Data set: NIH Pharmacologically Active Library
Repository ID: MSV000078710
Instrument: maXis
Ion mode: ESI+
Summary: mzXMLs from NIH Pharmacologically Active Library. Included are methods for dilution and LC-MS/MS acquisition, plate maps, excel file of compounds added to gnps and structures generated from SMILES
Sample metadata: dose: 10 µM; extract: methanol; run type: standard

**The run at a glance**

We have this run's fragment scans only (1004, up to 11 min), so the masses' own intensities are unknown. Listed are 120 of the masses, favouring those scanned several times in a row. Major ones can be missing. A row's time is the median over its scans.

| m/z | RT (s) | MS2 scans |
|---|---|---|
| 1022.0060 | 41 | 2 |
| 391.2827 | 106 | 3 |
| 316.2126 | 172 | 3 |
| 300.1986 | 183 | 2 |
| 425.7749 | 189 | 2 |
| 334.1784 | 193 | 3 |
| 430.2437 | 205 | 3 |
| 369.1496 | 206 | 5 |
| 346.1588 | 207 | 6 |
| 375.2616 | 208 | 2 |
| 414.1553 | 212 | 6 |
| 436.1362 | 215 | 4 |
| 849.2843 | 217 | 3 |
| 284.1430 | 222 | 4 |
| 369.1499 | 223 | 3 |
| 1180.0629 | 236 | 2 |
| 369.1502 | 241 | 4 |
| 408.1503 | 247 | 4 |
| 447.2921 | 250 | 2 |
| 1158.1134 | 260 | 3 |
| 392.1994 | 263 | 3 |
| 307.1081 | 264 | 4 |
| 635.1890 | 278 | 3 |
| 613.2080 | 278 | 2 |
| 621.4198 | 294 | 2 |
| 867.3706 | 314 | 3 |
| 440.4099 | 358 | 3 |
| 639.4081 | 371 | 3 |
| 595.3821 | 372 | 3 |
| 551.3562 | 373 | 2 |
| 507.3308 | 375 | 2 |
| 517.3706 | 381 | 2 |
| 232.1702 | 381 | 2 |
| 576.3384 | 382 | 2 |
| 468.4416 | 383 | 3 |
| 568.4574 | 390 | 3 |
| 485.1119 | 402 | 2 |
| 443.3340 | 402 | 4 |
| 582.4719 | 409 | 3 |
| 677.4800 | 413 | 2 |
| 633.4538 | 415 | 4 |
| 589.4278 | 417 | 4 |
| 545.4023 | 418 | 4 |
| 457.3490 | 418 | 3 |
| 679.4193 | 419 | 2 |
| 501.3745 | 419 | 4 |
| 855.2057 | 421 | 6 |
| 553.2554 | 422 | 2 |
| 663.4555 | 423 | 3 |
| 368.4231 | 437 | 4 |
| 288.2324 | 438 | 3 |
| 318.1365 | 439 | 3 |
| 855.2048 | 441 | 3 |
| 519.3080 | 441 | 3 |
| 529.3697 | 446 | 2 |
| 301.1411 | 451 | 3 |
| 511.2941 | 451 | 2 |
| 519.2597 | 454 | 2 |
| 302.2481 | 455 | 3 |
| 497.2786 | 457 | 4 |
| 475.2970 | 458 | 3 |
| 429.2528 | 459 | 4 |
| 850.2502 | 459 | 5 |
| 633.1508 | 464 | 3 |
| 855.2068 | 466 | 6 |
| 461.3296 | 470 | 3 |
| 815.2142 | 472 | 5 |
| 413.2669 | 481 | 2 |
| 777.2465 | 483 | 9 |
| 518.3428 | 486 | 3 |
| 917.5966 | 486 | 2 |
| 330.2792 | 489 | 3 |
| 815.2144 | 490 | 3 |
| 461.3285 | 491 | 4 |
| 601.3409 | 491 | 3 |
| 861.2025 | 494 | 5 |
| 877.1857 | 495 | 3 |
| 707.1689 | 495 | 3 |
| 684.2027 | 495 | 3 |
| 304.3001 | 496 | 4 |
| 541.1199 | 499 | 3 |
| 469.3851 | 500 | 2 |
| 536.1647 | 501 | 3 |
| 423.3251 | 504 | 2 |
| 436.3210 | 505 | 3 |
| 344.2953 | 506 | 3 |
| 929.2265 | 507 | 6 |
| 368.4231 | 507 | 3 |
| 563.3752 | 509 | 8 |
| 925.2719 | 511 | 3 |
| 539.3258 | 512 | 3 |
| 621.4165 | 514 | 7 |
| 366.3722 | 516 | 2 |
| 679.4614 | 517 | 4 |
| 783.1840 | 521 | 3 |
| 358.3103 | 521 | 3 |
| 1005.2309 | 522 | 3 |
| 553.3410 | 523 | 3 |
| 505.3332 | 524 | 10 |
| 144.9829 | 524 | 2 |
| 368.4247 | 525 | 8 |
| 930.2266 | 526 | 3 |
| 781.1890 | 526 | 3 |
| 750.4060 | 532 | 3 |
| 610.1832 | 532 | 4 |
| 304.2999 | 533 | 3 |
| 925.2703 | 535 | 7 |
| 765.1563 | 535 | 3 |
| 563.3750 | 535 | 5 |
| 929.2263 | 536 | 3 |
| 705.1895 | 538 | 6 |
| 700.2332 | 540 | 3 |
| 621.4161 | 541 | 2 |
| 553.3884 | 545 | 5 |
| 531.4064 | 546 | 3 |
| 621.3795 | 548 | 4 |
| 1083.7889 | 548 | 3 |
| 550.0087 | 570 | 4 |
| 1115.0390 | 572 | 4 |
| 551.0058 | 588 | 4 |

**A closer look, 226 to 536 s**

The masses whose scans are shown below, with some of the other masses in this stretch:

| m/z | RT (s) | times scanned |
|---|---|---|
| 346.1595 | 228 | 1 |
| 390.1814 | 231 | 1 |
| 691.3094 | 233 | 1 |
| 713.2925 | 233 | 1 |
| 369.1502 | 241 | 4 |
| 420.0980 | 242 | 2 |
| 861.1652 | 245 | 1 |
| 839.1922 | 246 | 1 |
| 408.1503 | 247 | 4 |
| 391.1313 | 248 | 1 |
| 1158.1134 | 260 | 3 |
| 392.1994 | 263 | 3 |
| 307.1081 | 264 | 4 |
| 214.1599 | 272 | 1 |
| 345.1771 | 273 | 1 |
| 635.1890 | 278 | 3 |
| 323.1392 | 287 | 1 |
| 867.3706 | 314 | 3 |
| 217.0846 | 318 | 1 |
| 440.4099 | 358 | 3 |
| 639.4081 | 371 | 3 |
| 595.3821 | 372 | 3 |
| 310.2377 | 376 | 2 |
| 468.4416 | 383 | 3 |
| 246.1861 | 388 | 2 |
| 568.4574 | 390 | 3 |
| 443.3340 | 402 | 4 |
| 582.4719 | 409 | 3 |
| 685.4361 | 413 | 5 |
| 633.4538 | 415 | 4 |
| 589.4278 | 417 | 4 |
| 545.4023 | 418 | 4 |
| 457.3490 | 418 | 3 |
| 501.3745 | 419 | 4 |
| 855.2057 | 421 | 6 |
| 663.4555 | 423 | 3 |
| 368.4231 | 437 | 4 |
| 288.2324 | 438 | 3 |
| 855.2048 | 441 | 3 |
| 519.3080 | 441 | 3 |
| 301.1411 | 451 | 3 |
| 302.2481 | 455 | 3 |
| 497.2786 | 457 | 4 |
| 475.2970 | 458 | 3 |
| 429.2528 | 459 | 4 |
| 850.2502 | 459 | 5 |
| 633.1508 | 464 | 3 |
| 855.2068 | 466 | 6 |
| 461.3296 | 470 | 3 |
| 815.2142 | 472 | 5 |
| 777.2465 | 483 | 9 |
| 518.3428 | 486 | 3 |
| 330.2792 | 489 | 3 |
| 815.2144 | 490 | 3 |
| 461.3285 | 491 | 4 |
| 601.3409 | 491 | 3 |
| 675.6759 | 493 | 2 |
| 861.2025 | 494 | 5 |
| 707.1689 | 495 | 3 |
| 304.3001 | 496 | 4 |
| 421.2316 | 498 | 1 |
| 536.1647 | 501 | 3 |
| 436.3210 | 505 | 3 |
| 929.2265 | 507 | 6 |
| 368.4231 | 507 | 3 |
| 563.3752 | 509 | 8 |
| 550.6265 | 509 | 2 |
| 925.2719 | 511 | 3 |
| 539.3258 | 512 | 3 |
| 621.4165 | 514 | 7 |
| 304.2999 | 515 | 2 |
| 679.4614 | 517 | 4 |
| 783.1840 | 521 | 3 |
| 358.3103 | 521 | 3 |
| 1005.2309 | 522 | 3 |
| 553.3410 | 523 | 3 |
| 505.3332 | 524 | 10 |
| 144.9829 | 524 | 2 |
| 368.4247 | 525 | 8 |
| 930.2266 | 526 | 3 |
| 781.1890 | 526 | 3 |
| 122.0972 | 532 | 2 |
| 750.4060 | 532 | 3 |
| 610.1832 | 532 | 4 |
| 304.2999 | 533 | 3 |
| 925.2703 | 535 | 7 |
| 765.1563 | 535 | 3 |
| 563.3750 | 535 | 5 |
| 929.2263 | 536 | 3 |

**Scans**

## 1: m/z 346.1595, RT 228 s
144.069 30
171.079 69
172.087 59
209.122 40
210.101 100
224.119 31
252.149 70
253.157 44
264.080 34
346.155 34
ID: Fragment formulas: 252.149 C16H18N3+, 210.101 C13H12N3+. CCS(=O)(=O)Nc1cccc(C(=C2CCCCC2)c2c[nH]cn2)c1; C18H23N3O2S, [M+H]+. No standard was run. (p = 1.00). Likely class: Benzene and substituted derivatives.
Ranked candidates for C18H23N3O2S [M+H]+:
1.00 CCS(=O)(=O)Nc1cccc(C(=C2CCCCC2)c2c[nH]cn2)c1
0.00 other

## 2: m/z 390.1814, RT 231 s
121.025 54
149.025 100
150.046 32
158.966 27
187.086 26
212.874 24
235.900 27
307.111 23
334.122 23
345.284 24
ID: Ion formula C21H25N3NaO3+; adduct and structure open. This ion alone may not settle the call.

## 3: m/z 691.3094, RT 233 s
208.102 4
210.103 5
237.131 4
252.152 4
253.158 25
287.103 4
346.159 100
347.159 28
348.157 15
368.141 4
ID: Comes out with scan 1, and the two masses fit one molecule, C18H23N3O2S, as [M+H]+ there and [2M+H]+ here. Likely CCS(=O)(=O)Nc1cccc(C(=C2CCCCC2)c2c[nH]cn2)c1 (C18H23N3O2S, [2M+H]+). This ion alone may not settle the call. (p = 0.76)

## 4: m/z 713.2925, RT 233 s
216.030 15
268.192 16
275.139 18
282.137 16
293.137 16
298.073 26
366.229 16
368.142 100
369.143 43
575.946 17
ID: Elutes with scan 1, and together they fit one molecule, C18H23N3O2S, as [M+H]+ there and [2M+Na]+ here. [2M+Na]+ of C18H23N3O2S; best candidate, uncertain: CCS(=O)(=O)Nc1cccc(C(=C2CCCCC2)c2c[nH]cn2)c1. This ion alone may not settle the call. (p = 0.61)

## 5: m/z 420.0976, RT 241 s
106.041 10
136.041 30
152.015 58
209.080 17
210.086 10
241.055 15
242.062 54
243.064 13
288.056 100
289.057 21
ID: Fragments: 242.062 C14H12NOS+, 210.086 C9H12N3O3+. O=[N+]([O-])c1ccc(CSc2ncnc3c2ncn3C2OC(CO)C(O)C2O)cc1; C17H17N5O6S, [M+H]+. No standard was run. (p = 0.97).
Ranked candidates for C17H17N5O6S [M+H]+:
0.97 O=[N+]([O-])c1ccc(CSc2ncnc3c2ncn3C2OC(CO)C(O)C2O)cc1
0.03 other

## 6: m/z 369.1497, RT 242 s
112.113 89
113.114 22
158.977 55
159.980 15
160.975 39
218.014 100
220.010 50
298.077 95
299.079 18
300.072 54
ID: Peaks explained: 298.077 C15H18Cl2NO+, 218.014 C9H10Cl2NO+, 158.977 C7H5Cl2+, 112.113 C7H14N+. Likely CN(C(=O)Cc1ccc(Cl)c(Cl)c1)C1CCCCC1N1CCCC1 (C19H26Cl2N2O, [M+H]+). (p = 0.90). Likely class: Benzene and substituted derivatives.
Ranked candidates for C19H26Cl2N2O [M+H]+:
0.90 CN(C(=O)Cc1ccc(Cl)c(Cl)c1)C1CCCCC1N1CCCC1
0.10 other

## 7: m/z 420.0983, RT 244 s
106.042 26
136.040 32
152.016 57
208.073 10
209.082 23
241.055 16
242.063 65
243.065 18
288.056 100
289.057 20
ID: Assigned product ions: 152.016 C7H6NOS+, 136.040 C7H6NO2+. O=[N+]([O-])c1ccc(CSc2ncnc3c2ncn3C2OC(CO)C(O)C2O)cc1; C17H17N5O6S, [M+H]+. No standard was run. (p = 0.97).
Ranked candidates for C17H17N5O6S [M+H]+:
0.97 O=[N+]([O-])c1ccc(CSc2ncnc3c2ncn3C2OC(CO)C(O)C2O)cc1
0.03 other

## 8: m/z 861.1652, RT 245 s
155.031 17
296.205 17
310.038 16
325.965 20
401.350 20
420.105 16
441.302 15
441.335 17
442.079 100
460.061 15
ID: Comes out with scan 5, and together they fit one molecule, C17H17N5O6S, as [M+H]+ there and [2M+Na]+ here. Likely O=[N+]([O-])c1ccc(CSc2ncnc3c2ncn3C2OC(CO)C(O)C2O)cc1 (C17H17N5O6S, [2M+Na]+). This ion alone may not settle the call. (p = 0.81)

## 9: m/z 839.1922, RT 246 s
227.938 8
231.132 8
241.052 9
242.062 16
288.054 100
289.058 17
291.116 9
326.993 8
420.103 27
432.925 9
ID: Comes out with scan 5, and together they fit one molecule, C17H17N5O6S, as [M+H]+ there and [2M+H]+ here. Without that clue: Tentatively Bromperidol, O=C(CCCN1CCC(O)(c2ccc(Br)cc2)CC1)c1ccc(F)cc1 or a related isomer (C21H23BrFNO2, [2M+H]+). This ion alone may not settle the call. (p = 0.59)

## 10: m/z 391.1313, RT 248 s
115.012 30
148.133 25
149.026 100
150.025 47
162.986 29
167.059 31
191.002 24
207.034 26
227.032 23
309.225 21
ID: Ion formula C19H26Cl2N2NaO+; adduct and structure open. This ion alone may not settle the call.

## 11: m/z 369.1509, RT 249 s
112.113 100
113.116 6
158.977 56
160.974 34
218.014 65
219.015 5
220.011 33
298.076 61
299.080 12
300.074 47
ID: Assigned ions: 298.076 C15H18Cl2NO+, 218.014 C9H10Cl2NO+, 112.113 C7H14N+. CN(C(=O)Cc1ccc(Cl)c(Cl)c1)C1CCCCC1N1CCCC1; C19H26Cl2N2O, [M+H]+. No standard was run. (p = 0.91). Likely class: Benzene and substituted derivatives.
Ranked candidates for C19H26Cl2N2O [M+H]+:
0.91 CN(C(=O)Cc1ccc(Cl)c(Cl)c1)C1CCCCC1N1CCCC1
0.09 other

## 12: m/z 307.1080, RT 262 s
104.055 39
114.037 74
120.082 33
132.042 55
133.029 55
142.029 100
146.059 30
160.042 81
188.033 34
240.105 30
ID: Assigned ions: 188.033 C10H6NO3+, 146.059 C9H8NO+, 133.029 C8H5O2+. Likely Tyrphostin AG 528, N#CC(=Cc1ccc(O)c(O)c1)C(=O)N1CCc2ccccc21 (C18H14N2O3, [M+H]+). Much of the strong signal is not assigned to this ion.

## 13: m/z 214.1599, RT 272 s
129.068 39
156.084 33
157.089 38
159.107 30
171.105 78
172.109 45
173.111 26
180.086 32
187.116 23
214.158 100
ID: Best ion formula, uncertain: C15H20N+. This scan alone may not settle the call.

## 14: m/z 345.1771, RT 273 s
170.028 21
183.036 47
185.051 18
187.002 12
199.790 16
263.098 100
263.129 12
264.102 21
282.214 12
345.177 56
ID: Fragment formulas: 263.098 C18H16P+, 183.036 C12H8P+. Best ion formula, uncertain: C24H26P+. (p = 0.85)

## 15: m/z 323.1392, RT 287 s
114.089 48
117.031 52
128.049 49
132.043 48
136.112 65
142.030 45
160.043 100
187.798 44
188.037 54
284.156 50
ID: Fragments: 136.112 C9H14N+, 132.043 C8H6NO+, 128.049 C9H6N+, 114.089 C6H12NO+. Best ion formula, uncertain: C19H19N2O3+. Much of the strong signal is not assigned to this ion.

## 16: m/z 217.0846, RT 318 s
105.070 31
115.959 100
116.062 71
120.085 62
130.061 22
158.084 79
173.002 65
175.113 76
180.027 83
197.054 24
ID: Best ion formula, uncertain: C11H14NaO3+. This ion alone may not settle the call. Much of the strong signal is not assigned to this ion.

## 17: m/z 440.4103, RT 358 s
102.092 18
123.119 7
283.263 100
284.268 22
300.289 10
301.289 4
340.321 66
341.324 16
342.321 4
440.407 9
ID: Assigned ions: 340.321 C21H42NO2+, 283.263 C18H35O2+. Ion C27H54NO3+, likely [M+H]+ of C27H53NO3; structure open. (p = 0.95). Likely class: Fatty Acyls.
Ranked candidates for C27H53NO3 [M+H]+:
0.21 CCCCCCCCCCCCCCCC(=O)OCCN1C(C)(C)CC(O)CC1(C)C (in silico)
0.79 other

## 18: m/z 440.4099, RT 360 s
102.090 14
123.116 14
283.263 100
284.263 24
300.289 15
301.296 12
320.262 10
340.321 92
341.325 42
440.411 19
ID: Fragments: 340.321 C21H42NO2+, 300.289 C18H38NO2+, 283.263 C18H35O2+, 123.116 C9H15+, 102.090 C5H12NO+. Ion C27H54NO3+, likely [M+H]+ of C27H53NO3; structure open. (p = 0.91).
Ranked candidates for C27H53NO3 [M+H]+:
0.21 CCCCCCCCCCCCCCCC(=O)OCCN1C(C)(C)CC(O)CC1(C)C (in silico)
0.79 other

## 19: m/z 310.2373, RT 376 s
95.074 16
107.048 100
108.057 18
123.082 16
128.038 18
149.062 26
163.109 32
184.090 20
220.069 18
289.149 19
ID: Best ion formula, uncertain: C18H32NO3+. Much of the strong signal is not assigned to this ion.

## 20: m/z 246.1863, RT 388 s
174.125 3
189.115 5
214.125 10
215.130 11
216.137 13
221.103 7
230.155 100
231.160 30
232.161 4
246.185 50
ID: Assigned ions: 230.155 C15H20NO+, 216.137 C14H18NO+. Ion C16H24NO+, likely [M+H]+ of C16H23NO; structure open. (p = 0.92).
Ranked candidates for C16H23NO [M+H]+:
0.33 5,7-ditert-butyl-2-methyl-1,3-benzoxazole, Cc1nc2cc(C(C)(C)C)cc(C(C)(C)C)c2o1
0.04 6,8-ditert-butyl-2H-pyrano[2,3-c]pyridine, CC(C)(C)c1cc2c(c(C(C)(C)C)n1)OCC=C2
0.63 other

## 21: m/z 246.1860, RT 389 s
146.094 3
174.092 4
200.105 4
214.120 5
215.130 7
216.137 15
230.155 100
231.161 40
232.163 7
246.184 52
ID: Ion C16H24NO+, likely [M+H]+ of C16H23NO; structure open. (p = 0.91).
Ranked candidates for C16H23NO [M+H]+:
0.33 5,7-ditert-butyl-2-methyl-1,3-benzoxazole, Cc1nc2cc(C(C)(C)C)cc(C(C)(C)C)c2o1
0.04 6,8-ditert-butyl-2H-pyrano[2,3-c]pyridine, CC(C)(C)c1cc2c(c(C(C)(C)C)n1)OCC=C2
0.63 other

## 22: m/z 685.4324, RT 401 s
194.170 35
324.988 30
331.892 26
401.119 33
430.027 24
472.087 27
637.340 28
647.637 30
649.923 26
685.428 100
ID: Best ion formula, uncertain: C42H63NaO4P+. This ion alone may not settle the call. Much of the strong signal is not assigned to this ion.

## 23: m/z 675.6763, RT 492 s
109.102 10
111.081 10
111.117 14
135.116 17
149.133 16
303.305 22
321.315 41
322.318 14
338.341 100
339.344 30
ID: Fragments: 338.341 C22H44NO+, 321.315 C22H41O+, 303.305 C22H39+, 135.116 C10H15+. Ion formula C44H87N2O2+; adduct and structure open. (p = 0.97)

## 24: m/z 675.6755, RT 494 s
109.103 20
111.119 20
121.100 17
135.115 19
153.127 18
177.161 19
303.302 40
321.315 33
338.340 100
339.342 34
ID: Peaks explained: 338.340 C22H44NO+, 321.315 C22H41O+, 153.127 C10H17O+, 135.115 C10H15+, 121.100 C9H13+, 109.103 C8H13+. Ion formula C44H87N2O2+; adduct and structure open. (p = 0.99)

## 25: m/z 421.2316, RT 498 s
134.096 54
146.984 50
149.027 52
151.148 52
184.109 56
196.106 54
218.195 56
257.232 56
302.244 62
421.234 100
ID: Peaks explained: 151.148 C11H19+, 146.984 C4H4O4P+. [M+Na]+ of C18H39O7P; best candidate, uncertain: Tri(butoxyethyl)phosphate, CCCCOCCOP(=O)(OCCOCCCC)OCCOCCCC. Much of the strong signal is not assigned to this ion.

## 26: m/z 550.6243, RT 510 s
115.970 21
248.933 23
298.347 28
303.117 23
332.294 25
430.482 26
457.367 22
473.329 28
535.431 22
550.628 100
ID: Best ion formula, uncertain: C38H80N+. This scan alone may not settle the call. Much of the strong signal is not assigned to this ion.

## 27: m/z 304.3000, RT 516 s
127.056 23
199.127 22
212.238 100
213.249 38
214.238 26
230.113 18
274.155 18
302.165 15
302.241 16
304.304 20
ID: Tentatively Benzododecinium, CCCCCCCCCCCC[N+](C)(C)Cc1ccccc1 or a related isomer (C21H38N, [M]+). Much of the strong signal is not assigned to this ion.

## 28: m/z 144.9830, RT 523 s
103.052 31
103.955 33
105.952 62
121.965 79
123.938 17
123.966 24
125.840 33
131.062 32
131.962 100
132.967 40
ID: Best ion formula, uncertain: C5H2N2NaS+. The call may need more than this one scan. Much of the strong signal is not assigned to this ion.

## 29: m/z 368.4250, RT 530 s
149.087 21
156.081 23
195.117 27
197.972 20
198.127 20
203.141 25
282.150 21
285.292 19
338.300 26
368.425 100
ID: Best ion formula, uncertain: C25H54N+. Much of the strong signal is not assigned to this ion.

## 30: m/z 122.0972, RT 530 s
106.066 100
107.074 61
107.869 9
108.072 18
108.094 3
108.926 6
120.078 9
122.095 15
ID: [M+H]+ of C8H11N; best candidate, uncertain: N,N-Dimethylaniline, CN(C)c1ccccc1. (p = 0.59).
Ranked candidates for C8H11N [M+H]+:
0.59 N,N-Dimethylaniline, CN(C)c1ccccc1
0.05 2,4,6-Trimethylpyridine, Cc1cc(C)nc(C)c1
0.36 other

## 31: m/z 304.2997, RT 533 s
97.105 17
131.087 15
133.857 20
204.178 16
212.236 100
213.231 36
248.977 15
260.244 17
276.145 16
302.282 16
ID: Peaks explained: 212.236 C14H30N+, 131.087 C10H11+. Tentatively Benzododecinium, CCCCCCCCCCCC[N+](C)(C)Cc1ccccc1 or a related isomer (C21H38N, [M]+). Much of the strong signal is not assigned to this ion.

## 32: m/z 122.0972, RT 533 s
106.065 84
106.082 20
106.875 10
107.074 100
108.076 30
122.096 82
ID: [M+H]+ of C8H11N; best candidate, uncertain: N,N-Dimethylaniline, CN(C)c1ccccc1. (p = 0.58).
Ranked candidates for C8H11N [M+H]+:
0.58 N,N-Dimethylaniline, CN(C)c1ccccc1
0.05 2,4,6-Trimethylpyridine, Cc1cc(C)nc(C)c1
0.37 other

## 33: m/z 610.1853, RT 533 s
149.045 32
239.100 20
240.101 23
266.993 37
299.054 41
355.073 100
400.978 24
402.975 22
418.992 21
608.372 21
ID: Likely siloxane background ion. This scan alone may not settle the call. (p = 0.87)

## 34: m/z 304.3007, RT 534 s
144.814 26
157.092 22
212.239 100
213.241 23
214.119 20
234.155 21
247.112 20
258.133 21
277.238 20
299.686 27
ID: Tentatively Benzododecinium, CCCCCCCCCCCC[N+](C)(C)Cc1ccccc1 or a related isomer (C21H38N, [M]+). Much of the strong signal is not assigned to this ion.

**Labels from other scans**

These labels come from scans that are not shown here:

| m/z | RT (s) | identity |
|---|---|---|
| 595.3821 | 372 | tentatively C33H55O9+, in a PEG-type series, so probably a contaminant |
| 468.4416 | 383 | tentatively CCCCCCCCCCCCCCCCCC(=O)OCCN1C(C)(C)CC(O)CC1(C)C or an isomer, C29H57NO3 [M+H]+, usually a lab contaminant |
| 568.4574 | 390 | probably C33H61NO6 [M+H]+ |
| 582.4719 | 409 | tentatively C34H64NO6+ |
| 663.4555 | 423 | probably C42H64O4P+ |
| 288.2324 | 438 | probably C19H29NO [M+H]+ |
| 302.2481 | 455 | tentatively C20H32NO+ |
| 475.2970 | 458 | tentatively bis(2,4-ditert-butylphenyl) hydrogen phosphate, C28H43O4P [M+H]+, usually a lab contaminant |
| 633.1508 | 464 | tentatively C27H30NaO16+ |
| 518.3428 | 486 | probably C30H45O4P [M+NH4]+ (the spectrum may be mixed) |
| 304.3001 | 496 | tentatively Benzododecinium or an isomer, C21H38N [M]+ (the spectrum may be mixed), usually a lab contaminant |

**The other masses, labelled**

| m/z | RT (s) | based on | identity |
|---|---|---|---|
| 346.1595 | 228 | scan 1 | CCS(=O)(=O)Nc1cccc(C(=C2CCCCC2)c2c[nH]cn2)c1, C18H23N3O2S [M+H]+ |
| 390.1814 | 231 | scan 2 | probably C21H25N3NaO3+ |
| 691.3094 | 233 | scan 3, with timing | probably [2M+H]+ of the molecule that gives 346.1595 (CCS(=O)(=O)Nc1cccc(C(=C2CCCCC2)c2c[nH]cn2)c1) |
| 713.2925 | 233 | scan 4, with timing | probably [2M+Na]+ of the molecule that gives 346.1595 (CCS(=O)(=O)Nc1cccc(C(=C2CCCCC2)c2c[nH]cn2)c1) |
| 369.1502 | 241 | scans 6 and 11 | likely CN(C(=O)Cc1ccc(Cl)c(Cl)c1)C1CCCCC1N1CCCC1, C19H26Cl2N2O [M+H]+ |
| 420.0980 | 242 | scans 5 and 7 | O=[N+]([O-])c1ccc(CSc2ncnc3c2ncn3C2OC(CO)C(O)C2O)cc1, C17H17N5O6S [M+H]+ |
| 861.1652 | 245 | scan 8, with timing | probably [2M+Na]+ of the molecule that gives 420.0980 (C17H17N5O6S) |
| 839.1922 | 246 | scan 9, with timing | tentatively Bromperidol or an isomer, C21H23BrFNO2 [2M+H]+, though it may just be [2M+H]+ of the molecule that gives 420.0980 (C17H17N5O6S) |
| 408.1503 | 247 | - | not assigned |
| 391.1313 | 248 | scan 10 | probably C19H26Cl2N2NaO+ |
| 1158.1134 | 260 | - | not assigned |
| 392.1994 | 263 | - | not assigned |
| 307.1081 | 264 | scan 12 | likely Tyrphostin AG 528, C18H14N2O3 [M+H]+ (the spectrum may be mixed) |
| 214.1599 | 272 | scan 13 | tentatively C15H20N+ |
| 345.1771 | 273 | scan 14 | tentatively C24H26P+ |
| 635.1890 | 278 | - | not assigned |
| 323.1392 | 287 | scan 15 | tentatively C19H19N2O3+ (the spectrum may be mixed) |
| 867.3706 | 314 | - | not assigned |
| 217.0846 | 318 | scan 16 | tentatively C11H14NaO3+ (the spectrum may be mixed) |
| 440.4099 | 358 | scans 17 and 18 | probably C27H53NO3 [M+H]+ |
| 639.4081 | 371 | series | probably an ethoxylated polymer, one of a series with steps of C2H4O |
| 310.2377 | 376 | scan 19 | tentatively C18H32NO3+ (the spectrum may be mixed) |
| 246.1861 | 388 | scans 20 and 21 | probably C16H23NO [M+H]+ |
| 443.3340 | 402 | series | probably an ethoxylated polymer, one of a series with steps of C2H4O |
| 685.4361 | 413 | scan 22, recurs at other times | tentatively C42H63NaO4P+ (the spectrum may be mixed) (perhaps background, or a peak's tail) |
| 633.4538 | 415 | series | probably an ethoxylated polymer, one of a series with steps of C2H4O |
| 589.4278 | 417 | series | probably an ethoxylated polymer, one of a series with steps of C2H4O |
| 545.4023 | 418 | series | probably an ethoxylated polymer, one of a series with steps of C2H4O |
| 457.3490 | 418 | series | probably an ethoxylated polymer, one of a series with steps of C2H4O |
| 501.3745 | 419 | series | probably an ethoxylated polymer, one of a series with steps of C2H4O |
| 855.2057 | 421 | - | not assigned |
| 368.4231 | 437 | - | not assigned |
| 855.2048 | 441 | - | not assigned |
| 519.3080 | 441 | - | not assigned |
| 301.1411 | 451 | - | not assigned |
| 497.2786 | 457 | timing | probably [M+Na]+ of the molecule that gives 475.2970 (C28H43O4P), usually a lab contaminant |
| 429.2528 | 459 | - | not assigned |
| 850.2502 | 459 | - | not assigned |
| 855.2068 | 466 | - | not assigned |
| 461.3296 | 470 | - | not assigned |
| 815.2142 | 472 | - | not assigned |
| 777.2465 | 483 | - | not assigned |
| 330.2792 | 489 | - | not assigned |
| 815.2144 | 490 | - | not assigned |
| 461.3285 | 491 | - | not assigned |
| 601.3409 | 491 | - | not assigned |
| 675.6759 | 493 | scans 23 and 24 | C44H87N2O2+ |
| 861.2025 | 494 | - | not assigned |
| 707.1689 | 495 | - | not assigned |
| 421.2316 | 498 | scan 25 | tentatively Tri(butoxyethyl)phosphate, C18H39O7P [M+Na]+ (the spectrum may be mixed), usually a lab contaminant |
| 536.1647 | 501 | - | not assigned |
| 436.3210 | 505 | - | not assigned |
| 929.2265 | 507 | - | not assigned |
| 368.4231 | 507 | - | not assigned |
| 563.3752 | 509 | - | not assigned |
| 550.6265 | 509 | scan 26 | tentatively C38H80N+ (the spectrum may be mixed) |
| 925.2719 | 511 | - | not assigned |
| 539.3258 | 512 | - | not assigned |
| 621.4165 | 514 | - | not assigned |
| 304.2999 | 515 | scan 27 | tentatively Benzododecinium or an isomer, C21H38N [M]+ (the spectrum may be mixed), usually a lab contaminant |
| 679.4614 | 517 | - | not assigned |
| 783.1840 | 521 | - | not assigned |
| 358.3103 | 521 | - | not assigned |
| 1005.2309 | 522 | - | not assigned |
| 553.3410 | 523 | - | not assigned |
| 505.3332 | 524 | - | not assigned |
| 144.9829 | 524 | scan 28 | tentatively C5H2N2NaS+ (the spectrum may be mixed) |
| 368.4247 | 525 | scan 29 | tentatively C25H54N+ (the spectrum may be mixed) |
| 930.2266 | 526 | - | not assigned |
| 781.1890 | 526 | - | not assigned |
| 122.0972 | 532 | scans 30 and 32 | tentatively N,N-Dimethylaniline, C8H11N [M+H]+, usually a lab contaminant |
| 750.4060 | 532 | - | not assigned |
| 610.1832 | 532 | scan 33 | probably a siloxane background ion |
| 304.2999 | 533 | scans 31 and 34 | tentatively Benzododecinium or an isomer, C21H38N [M]+ (the spectrum may be mixed), usually a lab contaminant |
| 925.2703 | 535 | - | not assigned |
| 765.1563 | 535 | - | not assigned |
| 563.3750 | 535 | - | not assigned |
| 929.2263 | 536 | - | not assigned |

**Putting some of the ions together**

- At 228 s, 3 masses probably come from one molecule, CCS(=O)(=O)Nc1cccc(C(=C2CCCCC2)c2c[nH]cn2)c1 (C18H23N3O2S): 346.1595 [M+H]+, 691.3094 [2M+H]+ and 713.2925 [2M+Na]+.
- At 242 s, 2 masses probably come from one molecule, O=[N+]([O-])c1ccc(CSc2ncnc3c2ncn3C2OC(CO)C(O)C2O)cc1 (C17H17N5O6S): 420.0980 [M+H]+ and 861.1652 [2M+Na]+.
- At 458 s, 2 masses probably come from one molecule, tentatively bis(2,4-ditert-butylphenyl) hydrogen phosphate (C28H43O4P), usually a lab contaminant: 475.2970 [M+H]+ and 497.2786 [M+Na]+.